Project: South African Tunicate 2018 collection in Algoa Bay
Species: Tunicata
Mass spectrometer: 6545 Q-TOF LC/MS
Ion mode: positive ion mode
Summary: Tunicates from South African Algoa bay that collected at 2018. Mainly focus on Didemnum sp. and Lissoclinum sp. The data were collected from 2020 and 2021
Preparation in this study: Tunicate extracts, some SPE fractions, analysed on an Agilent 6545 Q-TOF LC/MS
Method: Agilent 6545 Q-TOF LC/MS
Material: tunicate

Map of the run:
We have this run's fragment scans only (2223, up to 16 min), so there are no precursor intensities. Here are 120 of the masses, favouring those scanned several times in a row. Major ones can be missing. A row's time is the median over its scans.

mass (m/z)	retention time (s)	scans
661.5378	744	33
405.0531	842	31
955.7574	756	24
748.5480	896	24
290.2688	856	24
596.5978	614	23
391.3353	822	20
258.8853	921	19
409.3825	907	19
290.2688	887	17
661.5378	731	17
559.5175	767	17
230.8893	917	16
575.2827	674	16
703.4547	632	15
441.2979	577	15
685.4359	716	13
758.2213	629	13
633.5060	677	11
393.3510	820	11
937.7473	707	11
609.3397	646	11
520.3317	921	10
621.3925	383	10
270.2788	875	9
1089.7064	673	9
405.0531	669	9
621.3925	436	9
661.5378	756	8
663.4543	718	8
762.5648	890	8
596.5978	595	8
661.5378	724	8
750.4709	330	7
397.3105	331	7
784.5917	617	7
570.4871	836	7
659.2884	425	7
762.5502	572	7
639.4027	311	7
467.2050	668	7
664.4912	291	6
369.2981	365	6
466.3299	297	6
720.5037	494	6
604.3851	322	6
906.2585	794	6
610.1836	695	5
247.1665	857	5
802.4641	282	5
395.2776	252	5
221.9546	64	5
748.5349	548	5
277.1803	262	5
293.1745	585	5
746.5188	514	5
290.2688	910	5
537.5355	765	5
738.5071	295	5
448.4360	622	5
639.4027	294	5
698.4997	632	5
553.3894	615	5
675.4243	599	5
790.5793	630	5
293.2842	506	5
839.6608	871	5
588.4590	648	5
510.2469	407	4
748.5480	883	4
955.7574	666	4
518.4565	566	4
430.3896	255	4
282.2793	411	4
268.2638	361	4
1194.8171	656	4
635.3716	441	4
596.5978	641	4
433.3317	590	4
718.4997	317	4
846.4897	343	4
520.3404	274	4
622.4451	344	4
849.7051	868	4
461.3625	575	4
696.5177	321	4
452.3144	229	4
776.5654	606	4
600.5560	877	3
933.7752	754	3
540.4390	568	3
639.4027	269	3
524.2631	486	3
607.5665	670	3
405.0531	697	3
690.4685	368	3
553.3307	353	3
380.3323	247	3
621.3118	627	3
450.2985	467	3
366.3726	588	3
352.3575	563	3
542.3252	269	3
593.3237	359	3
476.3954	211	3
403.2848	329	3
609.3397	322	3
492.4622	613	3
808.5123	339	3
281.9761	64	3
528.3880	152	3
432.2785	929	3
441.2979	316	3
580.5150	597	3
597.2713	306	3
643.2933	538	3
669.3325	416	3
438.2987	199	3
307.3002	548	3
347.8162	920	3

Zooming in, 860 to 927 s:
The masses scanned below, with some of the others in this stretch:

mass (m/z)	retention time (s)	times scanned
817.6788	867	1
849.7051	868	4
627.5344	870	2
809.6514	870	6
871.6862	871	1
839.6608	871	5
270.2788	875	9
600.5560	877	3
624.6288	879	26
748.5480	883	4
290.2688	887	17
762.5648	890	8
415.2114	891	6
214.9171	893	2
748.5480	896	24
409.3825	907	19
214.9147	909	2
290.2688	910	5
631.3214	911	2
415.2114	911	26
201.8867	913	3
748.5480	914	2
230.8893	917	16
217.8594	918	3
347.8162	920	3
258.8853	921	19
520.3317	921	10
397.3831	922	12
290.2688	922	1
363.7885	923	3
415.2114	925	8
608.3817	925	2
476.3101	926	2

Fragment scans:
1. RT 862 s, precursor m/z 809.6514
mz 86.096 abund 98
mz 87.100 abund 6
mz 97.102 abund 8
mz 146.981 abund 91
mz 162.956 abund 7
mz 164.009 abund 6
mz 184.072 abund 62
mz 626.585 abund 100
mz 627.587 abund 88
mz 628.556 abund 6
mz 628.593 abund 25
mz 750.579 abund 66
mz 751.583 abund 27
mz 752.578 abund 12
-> Neutral losses: C3H9N to 750.579. Best ion formula, uncertain: C45H91N2NaO6P+. Another ion of the same compound would help confirm this.

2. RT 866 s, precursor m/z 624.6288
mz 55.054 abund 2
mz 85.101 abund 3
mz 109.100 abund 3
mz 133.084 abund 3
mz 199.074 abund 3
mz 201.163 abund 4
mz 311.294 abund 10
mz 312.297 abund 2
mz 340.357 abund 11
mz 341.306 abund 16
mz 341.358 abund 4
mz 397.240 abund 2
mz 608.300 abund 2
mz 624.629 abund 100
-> Best ion formula, uncertain: C40H82NO3+.

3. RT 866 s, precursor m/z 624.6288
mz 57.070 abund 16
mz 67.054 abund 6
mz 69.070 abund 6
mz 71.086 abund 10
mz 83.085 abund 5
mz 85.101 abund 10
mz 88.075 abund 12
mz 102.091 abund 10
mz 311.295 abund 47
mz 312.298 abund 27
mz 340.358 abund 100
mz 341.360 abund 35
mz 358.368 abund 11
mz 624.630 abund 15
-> Fragments: 340.358 C22H46NO+, 311.295 C20H39O2+, 57.070 C4H9+. [M+H]+ of C40H81NO3; a weak lead is 2-[2-hydroxyethyl(octadecyl)amino]ethyl octadecanoate, CCCCCCCCCCCCCCCCCCN(CCO)CCOC(=O)CCCCCCCCCCCCCCCCC or something close to it.

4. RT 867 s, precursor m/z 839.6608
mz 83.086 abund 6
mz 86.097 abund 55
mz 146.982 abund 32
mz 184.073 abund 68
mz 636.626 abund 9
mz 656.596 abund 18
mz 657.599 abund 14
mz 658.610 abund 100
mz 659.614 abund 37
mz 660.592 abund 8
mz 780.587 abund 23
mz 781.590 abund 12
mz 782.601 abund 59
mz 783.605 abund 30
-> Neutral losses: C3H9N to 780.587. Fragments: 782.601 C43H86NNaO7P+, 780.587 C43H84NNaO7P+, 146.982 C2H5NaO4P+, 86.097 C5H12N+. A weak lead: SM 41:1;O3, C46H93N2O7P, [M+Na]+.

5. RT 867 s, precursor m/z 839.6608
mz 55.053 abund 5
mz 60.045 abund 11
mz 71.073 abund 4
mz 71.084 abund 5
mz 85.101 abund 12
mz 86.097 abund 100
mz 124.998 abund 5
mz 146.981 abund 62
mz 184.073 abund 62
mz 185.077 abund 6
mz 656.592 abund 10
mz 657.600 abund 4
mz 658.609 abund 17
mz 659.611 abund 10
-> A weak lead: SM 41:1;O3, C46H93N2O7P, [M+Na]+. This scan alone may not settle the call.

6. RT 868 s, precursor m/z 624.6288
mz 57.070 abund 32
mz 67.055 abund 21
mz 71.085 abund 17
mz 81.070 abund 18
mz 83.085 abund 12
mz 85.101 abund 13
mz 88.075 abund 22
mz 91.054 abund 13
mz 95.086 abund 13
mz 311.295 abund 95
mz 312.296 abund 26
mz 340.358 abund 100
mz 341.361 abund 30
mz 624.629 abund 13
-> Fragment formulas: 340.358 C22H46NO+, 311.295 C20H39O2+, 57.070 C4H9+. [M+H]+ of C40H81NO3; a weak lead is 2-[2-hydroxyethyl(octadecyl)amino]ethyl octadecanoate, CCCCCCCCCCCCCCCCCCN(CCO)CCOC(=O)CCCCCCCCCCCCCCCCC or something close to it. Likely class: Fatty Acyls.

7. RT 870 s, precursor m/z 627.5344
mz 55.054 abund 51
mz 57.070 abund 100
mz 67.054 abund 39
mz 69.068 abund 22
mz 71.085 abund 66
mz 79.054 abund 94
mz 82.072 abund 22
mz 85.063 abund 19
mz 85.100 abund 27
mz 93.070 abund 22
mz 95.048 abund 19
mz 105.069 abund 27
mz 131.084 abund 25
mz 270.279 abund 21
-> Peaks explained: 79.054 C6H7+, 57.070 C4H9+. Best ion formula, uncertain: C41H71O4+.

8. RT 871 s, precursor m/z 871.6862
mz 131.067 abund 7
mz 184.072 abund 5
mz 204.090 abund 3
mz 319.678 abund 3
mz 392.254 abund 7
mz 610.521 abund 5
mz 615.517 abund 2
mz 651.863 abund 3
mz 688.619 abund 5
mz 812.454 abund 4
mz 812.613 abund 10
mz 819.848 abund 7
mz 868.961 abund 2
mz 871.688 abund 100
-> Neutral losses: C3H9N to 812.613. Ion formula C47H97N2NaO8P+; adduct and structure open. Another ion of the same compound would help confirm this.

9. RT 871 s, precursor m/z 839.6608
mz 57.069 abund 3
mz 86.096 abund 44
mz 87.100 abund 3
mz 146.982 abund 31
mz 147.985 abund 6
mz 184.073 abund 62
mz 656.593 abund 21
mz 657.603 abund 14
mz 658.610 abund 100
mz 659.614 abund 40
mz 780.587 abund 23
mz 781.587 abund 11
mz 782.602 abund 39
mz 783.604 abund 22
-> Neutral losses: C3H9N to 780.587. Peaks explained: 782.602 C43H86NNaO7P+, 86.096 C5H12N+. A weak lead: SM 41:1;O3, C46H93N2O7P, [M+Na]+.

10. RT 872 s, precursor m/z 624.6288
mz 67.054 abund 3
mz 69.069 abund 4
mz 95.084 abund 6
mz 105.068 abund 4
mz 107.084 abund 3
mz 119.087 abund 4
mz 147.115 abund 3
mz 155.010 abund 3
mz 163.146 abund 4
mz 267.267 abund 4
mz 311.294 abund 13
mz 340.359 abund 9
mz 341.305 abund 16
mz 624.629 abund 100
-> Assigned ions: 341.305 C21H41O3+, 340.359 C22H46NO+, 311.294 C20H39O2+, 267.267 C18H35O+, 67.054 C5H7+. Best ion formula, uncertain: C40H82NO3+.

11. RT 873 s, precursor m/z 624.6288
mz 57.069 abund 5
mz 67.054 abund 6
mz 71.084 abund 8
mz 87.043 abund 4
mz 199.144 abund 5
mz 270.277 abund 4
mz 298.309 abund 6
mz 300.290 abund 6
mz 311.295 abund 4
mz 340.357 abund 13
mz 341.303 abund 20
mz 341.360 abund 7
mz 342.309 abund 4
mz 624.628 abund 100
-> Best ion formula, uncertain: C40H82NO3+.

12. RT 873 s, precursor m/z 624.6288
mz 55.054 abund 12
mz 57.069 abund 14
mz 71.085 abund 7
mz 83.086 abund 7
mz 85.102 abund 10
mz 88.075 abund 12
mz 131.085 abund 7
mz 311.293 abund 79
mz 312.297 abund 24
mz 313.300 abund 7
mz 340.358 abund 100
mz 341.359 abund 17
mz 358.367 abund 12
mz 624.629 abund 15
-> Assigned product ions: 340.358 C22H46NO+, 311.293 C20H39O2+, 57.069 C4H9+. [M+H]+ of C40H81NO3; a weak lead is 2-[2-hydroxyethyl(octadecyl)amino]ethyl octadecanoate, CCCCCCCCCCCCCCCCCCN(CCO)CCOC(=O)CCCCCCCCCCCCCCCCC or something close to it.

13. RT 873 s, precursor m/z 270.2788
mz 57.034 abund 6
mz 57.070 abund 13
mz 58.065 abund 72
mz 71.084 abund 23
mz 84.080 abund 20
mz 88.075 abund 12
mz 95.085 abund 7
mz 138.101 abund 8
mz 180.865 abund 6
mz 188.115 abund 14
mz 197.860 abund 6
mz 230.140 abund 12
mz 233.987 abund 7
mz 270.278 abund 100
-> Likely formula C17H35NO ([M+H]+, ion C17H36NO+).
Structure candidates for C17H35NO [M+H]+, most likely first: 4-tridecylmorpholine, CCCCCCCCCCCCCN1CCOCC1, p=0.17; other, p=0.83

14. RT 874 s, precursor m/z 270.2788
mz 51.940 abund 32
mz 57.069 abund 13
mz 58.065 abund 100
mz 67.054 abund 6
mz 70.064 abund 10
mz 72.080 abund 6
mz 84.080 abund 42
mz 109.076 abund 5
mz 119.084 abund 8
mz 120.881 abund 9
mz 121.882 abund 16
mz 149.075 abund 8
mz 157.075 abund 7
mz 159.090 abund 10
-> Best ion formula, uncertain: C17H36NO+.

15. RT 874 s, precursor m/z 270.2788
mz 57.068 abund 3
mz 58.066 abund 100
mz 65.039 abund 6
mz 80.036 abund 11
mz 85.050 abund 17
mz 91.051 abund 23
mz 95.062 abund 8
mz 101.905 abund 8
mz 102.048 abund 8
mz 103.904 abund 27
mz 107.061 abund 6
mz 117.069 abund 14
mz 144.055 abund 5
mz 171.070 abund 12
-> Ion formula C17H36NO+; adduct and structure open. This scan alone may not settle the call.

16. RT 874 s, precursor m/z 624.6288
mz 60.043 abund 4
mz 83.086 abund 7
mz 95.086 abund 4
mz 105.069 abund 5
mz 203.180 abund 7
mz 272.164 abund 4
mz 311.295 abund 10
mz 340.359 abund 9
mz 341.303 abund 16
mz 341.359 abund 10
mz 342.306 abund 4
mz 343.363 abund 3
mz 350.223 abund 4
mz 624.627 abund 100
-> Best ion formula, uncertain: C40H82NO3+.

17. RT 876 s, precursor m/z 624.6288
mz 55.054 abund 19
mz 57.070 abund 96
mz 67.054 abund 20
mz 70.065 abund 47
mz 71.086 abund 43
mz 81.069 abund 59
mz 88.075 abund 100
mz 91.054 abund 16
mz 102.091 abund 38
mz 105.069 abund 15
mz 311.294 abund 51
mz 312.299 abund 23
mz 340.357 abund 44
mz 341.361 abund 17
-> Assigned product ions: 88.075 C4H10NO+, 81.069 C6H9+, 57.070 C4H9+. Ion formula C40H82NO3+; adduct and structure open.
Structure candidates for C40H81NO3 [M+H]+, most likely first: 2-[2-hydroxyethyl(octadecyl)amino]ethyl octadecanoate, CCCCCCCCCCCCCCCCCCN(CCO)CCOC(=O)CCCCCCCCCCCCCCCCC, p=0.48; other, p=0.52

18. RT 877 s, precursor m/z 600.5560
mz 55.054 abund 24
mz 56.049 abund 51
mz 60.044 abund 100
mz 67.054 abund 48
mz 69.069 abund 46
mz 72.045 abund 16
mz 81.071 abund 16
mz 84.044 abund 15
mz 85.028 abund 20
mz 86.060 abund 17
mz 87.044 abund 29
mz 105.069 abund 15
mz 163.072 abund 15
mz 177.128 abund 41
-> Likely formula C36H73NO5 ([M+H]+, ion C36H74NO5+). Likely class: Sphingolipids. This scan alone may not settle the call.

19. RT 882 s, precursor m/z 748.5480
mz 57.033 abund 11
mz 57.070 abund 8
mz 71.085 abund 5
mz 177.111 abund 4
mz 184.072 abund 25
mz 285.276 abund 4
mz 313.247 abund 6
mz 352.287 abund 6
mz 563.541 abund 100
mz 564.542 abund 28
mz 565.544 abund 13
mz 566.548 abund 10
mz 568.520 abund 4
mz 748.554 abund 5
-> Peaks explained: 566.548 C36H72NO3+, 563.541 C37H71O3+, 57.070 C4H9+, 57.033 C3H5O+. Likely formula C40H78NO9P ([M+H]+, ion C40H79NO9P+). Likely class: Glycerophospholipids.

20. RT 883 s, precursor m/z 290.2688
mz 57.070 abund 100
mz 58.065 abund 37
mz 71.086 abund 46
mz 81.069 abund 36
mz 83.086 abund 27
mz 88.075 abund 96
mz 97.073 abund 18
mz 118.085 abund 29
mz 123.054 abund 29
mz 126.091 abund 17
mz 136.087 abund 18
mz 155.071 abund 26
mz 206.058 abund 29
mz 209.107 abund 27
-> Ion formula C16H36NO3+; adduct and structure open.
Structure candidates for C16H32O3 [M+NH4]+, most likely first: hydroxyhexadecanoate, CCCCCCCCCCCCCCC(O)C(=O)O, p=0.09; 3-Hydroxyhexadecanoic acid, CCCCCCCCCCCCCC(O)CC(=O)O, p=0.03; other, p=0.88

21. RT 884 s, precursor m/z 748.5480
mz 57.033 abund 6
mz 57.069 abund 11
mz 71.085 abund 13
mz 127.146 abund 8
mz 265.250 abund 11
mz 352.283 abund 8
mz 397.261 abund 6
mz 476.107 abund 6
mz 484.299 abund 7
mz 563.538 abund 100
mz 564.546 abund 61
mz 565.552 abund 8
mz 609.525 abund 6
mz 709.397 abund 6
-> Ion formula C40H79NO9P+; adduct and structure open.

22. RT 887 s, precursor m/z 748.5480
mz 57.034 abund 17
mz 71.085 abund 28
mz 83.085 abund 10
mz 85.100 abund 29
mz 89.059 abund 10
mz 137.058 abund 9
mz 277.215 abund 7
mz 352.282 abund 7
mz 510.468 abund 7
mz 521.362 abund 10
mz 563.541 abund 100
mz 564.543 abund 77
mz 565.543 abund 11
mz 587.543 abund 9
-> Likely formula C40H78NO9P ([M+H]+, ion C40H79NO9P+).

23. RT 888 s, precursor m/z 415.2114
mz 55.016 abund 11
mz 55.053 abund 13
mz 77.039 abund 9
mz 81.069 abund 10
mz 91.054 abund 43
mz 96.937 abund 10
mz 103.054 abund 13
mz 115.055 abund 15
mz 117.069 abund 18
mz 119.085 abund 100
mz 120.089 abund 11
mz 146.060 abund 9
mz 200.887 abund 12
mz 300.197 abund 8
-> Ion formula C24H31O6+; adduct and structure open.

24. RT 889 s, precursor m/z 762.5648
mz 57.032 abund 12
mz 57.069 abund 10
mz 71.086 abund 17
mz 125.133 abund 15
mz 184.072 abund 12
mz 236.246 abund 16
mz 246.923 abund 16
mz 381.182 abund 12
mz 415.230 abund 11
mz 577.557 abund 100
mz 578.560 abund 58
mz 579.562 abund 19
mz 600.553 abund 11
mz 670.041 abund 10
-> Likely the lipid PS O-35:1 (C41H80NO9P, [M+H]+).

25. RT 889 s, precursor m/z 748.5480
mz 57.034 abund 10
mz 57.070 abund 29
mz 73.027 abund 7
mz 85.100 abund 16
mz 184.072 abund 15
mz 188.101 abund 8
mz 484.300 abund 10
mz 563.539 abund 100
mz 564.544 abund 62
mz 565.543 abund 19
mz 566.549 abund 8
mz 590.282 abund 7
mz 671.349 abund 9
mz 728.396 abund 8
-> Ion formula C40H79NO9P+; adduct and structure open.

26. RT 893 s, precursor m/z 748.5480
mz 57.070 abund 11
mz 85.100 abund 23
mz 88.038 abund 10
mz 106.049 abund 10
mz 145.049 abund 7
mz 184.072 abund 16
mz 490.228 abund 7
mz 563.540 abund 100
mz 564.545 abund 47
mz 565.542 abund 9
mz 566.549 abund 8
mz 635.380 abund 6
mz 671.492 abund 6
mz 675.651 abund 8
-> Likely formula C40H78NO9P ([M+H]+, ion C40H79NO9P+).

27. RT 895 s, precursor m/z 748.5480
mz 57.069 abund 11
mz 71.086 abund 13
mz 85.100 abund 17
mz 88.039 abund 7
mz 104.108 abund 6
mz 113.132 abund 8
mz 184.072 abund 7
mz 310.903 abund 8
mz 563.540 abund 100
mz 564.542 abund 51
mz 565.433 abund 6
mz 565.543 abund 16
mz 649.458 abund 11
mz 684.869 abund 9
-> Assigned product ions: 563.540 C37H71O3+, 85.100 C6H13+, 71.086 C5H11+. Ion formula C40H79NO9P+; adduct and structure open.

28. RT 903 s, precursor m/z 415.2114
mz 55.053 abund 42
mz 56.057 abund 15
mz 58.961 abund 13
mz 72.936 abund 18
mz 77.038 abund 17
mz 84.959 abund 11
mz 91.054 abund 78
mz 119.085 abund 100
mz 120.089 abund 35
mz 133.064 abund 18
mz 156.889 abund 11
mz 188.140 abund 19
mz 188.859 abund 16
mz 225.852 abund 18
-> Fragment formulas: 119.085 C9H11+, 91.054 C7H7+. Ion formula C24H31O6+; adduct and structure open.

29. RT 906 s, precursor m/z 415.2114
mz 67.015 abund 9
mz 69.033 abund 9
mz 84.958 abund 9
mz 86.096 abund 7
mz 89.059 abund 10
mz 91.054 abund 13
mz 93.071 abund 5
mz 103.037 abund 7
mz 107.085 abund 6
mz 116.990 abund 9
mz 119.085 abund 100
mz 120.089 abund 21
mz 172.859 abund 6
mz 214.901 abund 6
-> Fragment formulas: 119.085 C9H11+, 91.054 C7H7+. Ion formula C24H31O6+; adduct and structure open.

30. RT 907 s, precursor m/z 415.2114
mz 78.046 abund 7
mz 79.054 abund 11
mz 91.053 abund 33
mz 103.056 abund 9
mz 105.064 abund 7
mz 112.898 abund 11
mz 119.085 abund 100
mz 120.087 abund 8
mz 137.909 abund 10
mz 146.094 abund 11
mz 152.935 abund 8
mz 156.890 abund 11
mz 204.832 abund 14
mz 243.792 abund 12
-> Fragments: 119.085 C9H11+, 91.053 C7H7+, 79.054 C6H7+. Ion formula C24H31O6+; adduct and structure open.

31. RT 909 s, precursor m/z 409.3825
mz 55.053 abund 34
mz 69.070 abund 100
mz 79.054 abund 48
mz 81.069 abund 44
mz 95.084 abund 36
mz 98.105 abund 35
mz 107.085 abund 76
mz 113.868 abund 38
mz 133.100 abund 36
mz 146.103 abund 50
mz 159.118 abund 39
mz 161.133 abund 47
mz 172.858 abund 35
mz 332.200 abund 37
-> Fragments: 107.085 C8H11+, 69.070 C5H9+. Best ion formula, uncertain: C30H49+. Some main peaks are unassigned, so the spectrum may be mixed.

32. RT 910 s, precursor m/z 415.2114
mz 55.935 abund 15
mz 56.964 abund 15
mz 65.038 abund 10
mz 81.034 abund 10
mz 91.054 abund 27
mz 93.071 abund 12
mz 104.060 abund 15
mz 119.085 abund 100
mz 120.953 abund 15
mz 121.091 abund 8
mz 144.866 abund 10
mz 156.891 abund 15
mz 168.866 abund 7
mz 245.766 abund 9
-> Ion formula C24H31O6+; adduct and structure open.

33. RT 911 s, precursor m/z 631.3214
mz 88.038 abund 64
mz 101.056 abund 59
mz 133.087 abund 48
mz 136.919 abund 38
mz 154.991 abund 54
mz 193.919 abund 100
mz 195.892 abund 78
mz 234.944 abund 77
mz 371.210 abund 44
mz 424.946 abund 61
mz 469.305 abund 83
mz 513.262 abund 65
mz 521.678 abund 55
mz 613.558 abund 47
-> Small ions: 133.087 C6H13O3+, 88.038 C3H6NO2+.

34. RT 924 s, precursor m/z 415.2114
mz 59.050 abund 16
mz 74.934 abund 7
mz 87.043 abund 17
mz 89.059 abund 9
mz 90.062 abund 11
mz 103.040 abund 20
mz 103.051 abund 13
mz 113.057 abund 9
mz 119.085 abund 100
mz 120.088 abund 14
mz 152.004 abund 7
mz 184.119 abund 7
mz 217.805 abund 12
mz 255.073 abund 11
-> Ion formula C24H31O6+; adduct and structure open.

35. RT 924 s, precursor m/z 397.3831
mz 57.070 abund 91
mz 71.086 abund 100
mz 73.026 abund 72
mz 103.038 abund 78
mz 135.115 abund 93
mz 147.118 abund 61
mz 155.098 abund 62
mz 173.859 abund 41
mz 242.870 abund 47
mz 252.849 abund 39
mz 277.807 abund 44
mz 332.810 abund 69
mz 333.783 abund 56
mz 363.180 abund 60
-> Fragments: 147.118 C11H15+, 71.086 C5H11+, 57.070 C4H9+. Best ion formula, uncertain: C29H49+. Some main peaks are unassigned, so the spectrum may be mixed.

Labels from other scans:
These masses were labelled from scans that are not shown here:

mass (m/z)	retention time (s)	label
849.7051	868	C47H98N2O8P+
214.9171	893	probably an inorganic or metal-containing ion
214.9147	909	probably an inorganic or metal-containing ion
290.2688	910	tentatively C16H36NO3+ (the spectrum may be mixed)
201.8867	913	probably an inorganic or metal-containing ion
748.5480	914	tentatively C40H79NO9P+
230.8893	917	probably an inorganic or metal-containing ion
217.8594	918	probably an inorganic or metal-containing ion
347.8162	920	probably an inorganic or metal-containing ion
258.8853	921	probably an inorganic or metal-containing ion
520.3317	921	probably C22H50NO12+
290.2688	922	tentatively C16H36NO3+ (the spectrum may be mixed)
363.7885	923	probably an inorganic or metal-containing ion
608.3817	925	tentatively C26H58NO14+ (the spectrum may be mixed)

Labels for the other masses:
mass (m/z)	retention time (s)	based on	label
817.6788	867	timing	probably [M+H]+ of the molecule that gives 839.6608 (tentatively SM 41:1;O3)
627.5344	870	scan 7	tentatively C41H71O4+
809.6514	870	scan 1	tentatively C45H91N2NaO6P+
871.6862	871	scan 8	probably C47H97N2NaO8P+
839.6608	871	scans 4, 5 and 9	tentatively SM 41:1;O3, C46H93N2O7P [M+Na]+
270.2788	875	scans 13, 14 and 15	probably C17H35NO [M+H]+
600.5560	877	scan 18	probably C36H73NO5 [M+H]+
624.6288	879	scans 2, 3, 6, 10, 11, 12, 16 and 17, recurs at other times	tentatively 2-[2-hydroxyethyl(octadecyl)amino]ethyl octadecanoate or an isomer, C40H81NO3 [M+H]+, usually a lab contaminant (perhaps background, or a peak's tail)
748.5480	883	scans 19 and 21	probably C40H78NO9P [M+H]+
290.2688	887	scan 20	C16H36NO3+
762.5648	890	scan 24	likely PS O-35:1, C41H80NO9P [M+H]+
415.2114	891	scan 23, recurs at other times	C24H31O6+ (perhaps background, or a peak's tail)
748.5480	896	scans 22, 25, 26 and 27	probably C40H78NO9P [M+H]+
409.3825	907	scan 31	tentatively C30H49+ (the spectrum may be mixed)
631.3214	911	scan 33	unknown
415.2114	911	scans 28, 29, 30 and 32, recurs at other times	C24H31O6+ (perhaps background, or a peak's tail)
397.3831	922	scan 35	tentatively C29H49+ (the spectrum may be mixed)
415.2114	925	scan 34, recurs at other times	C24H31O6+ (perhaps background, or a peak's tail)
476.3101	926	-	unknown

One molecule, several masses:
- At 871 s, 2 masses probably come from one molecule, tentatively SM 41:1;O3 (C46H93N2O7P): 839.6608 [M+Na]+ and 817.6788 [M+H]+.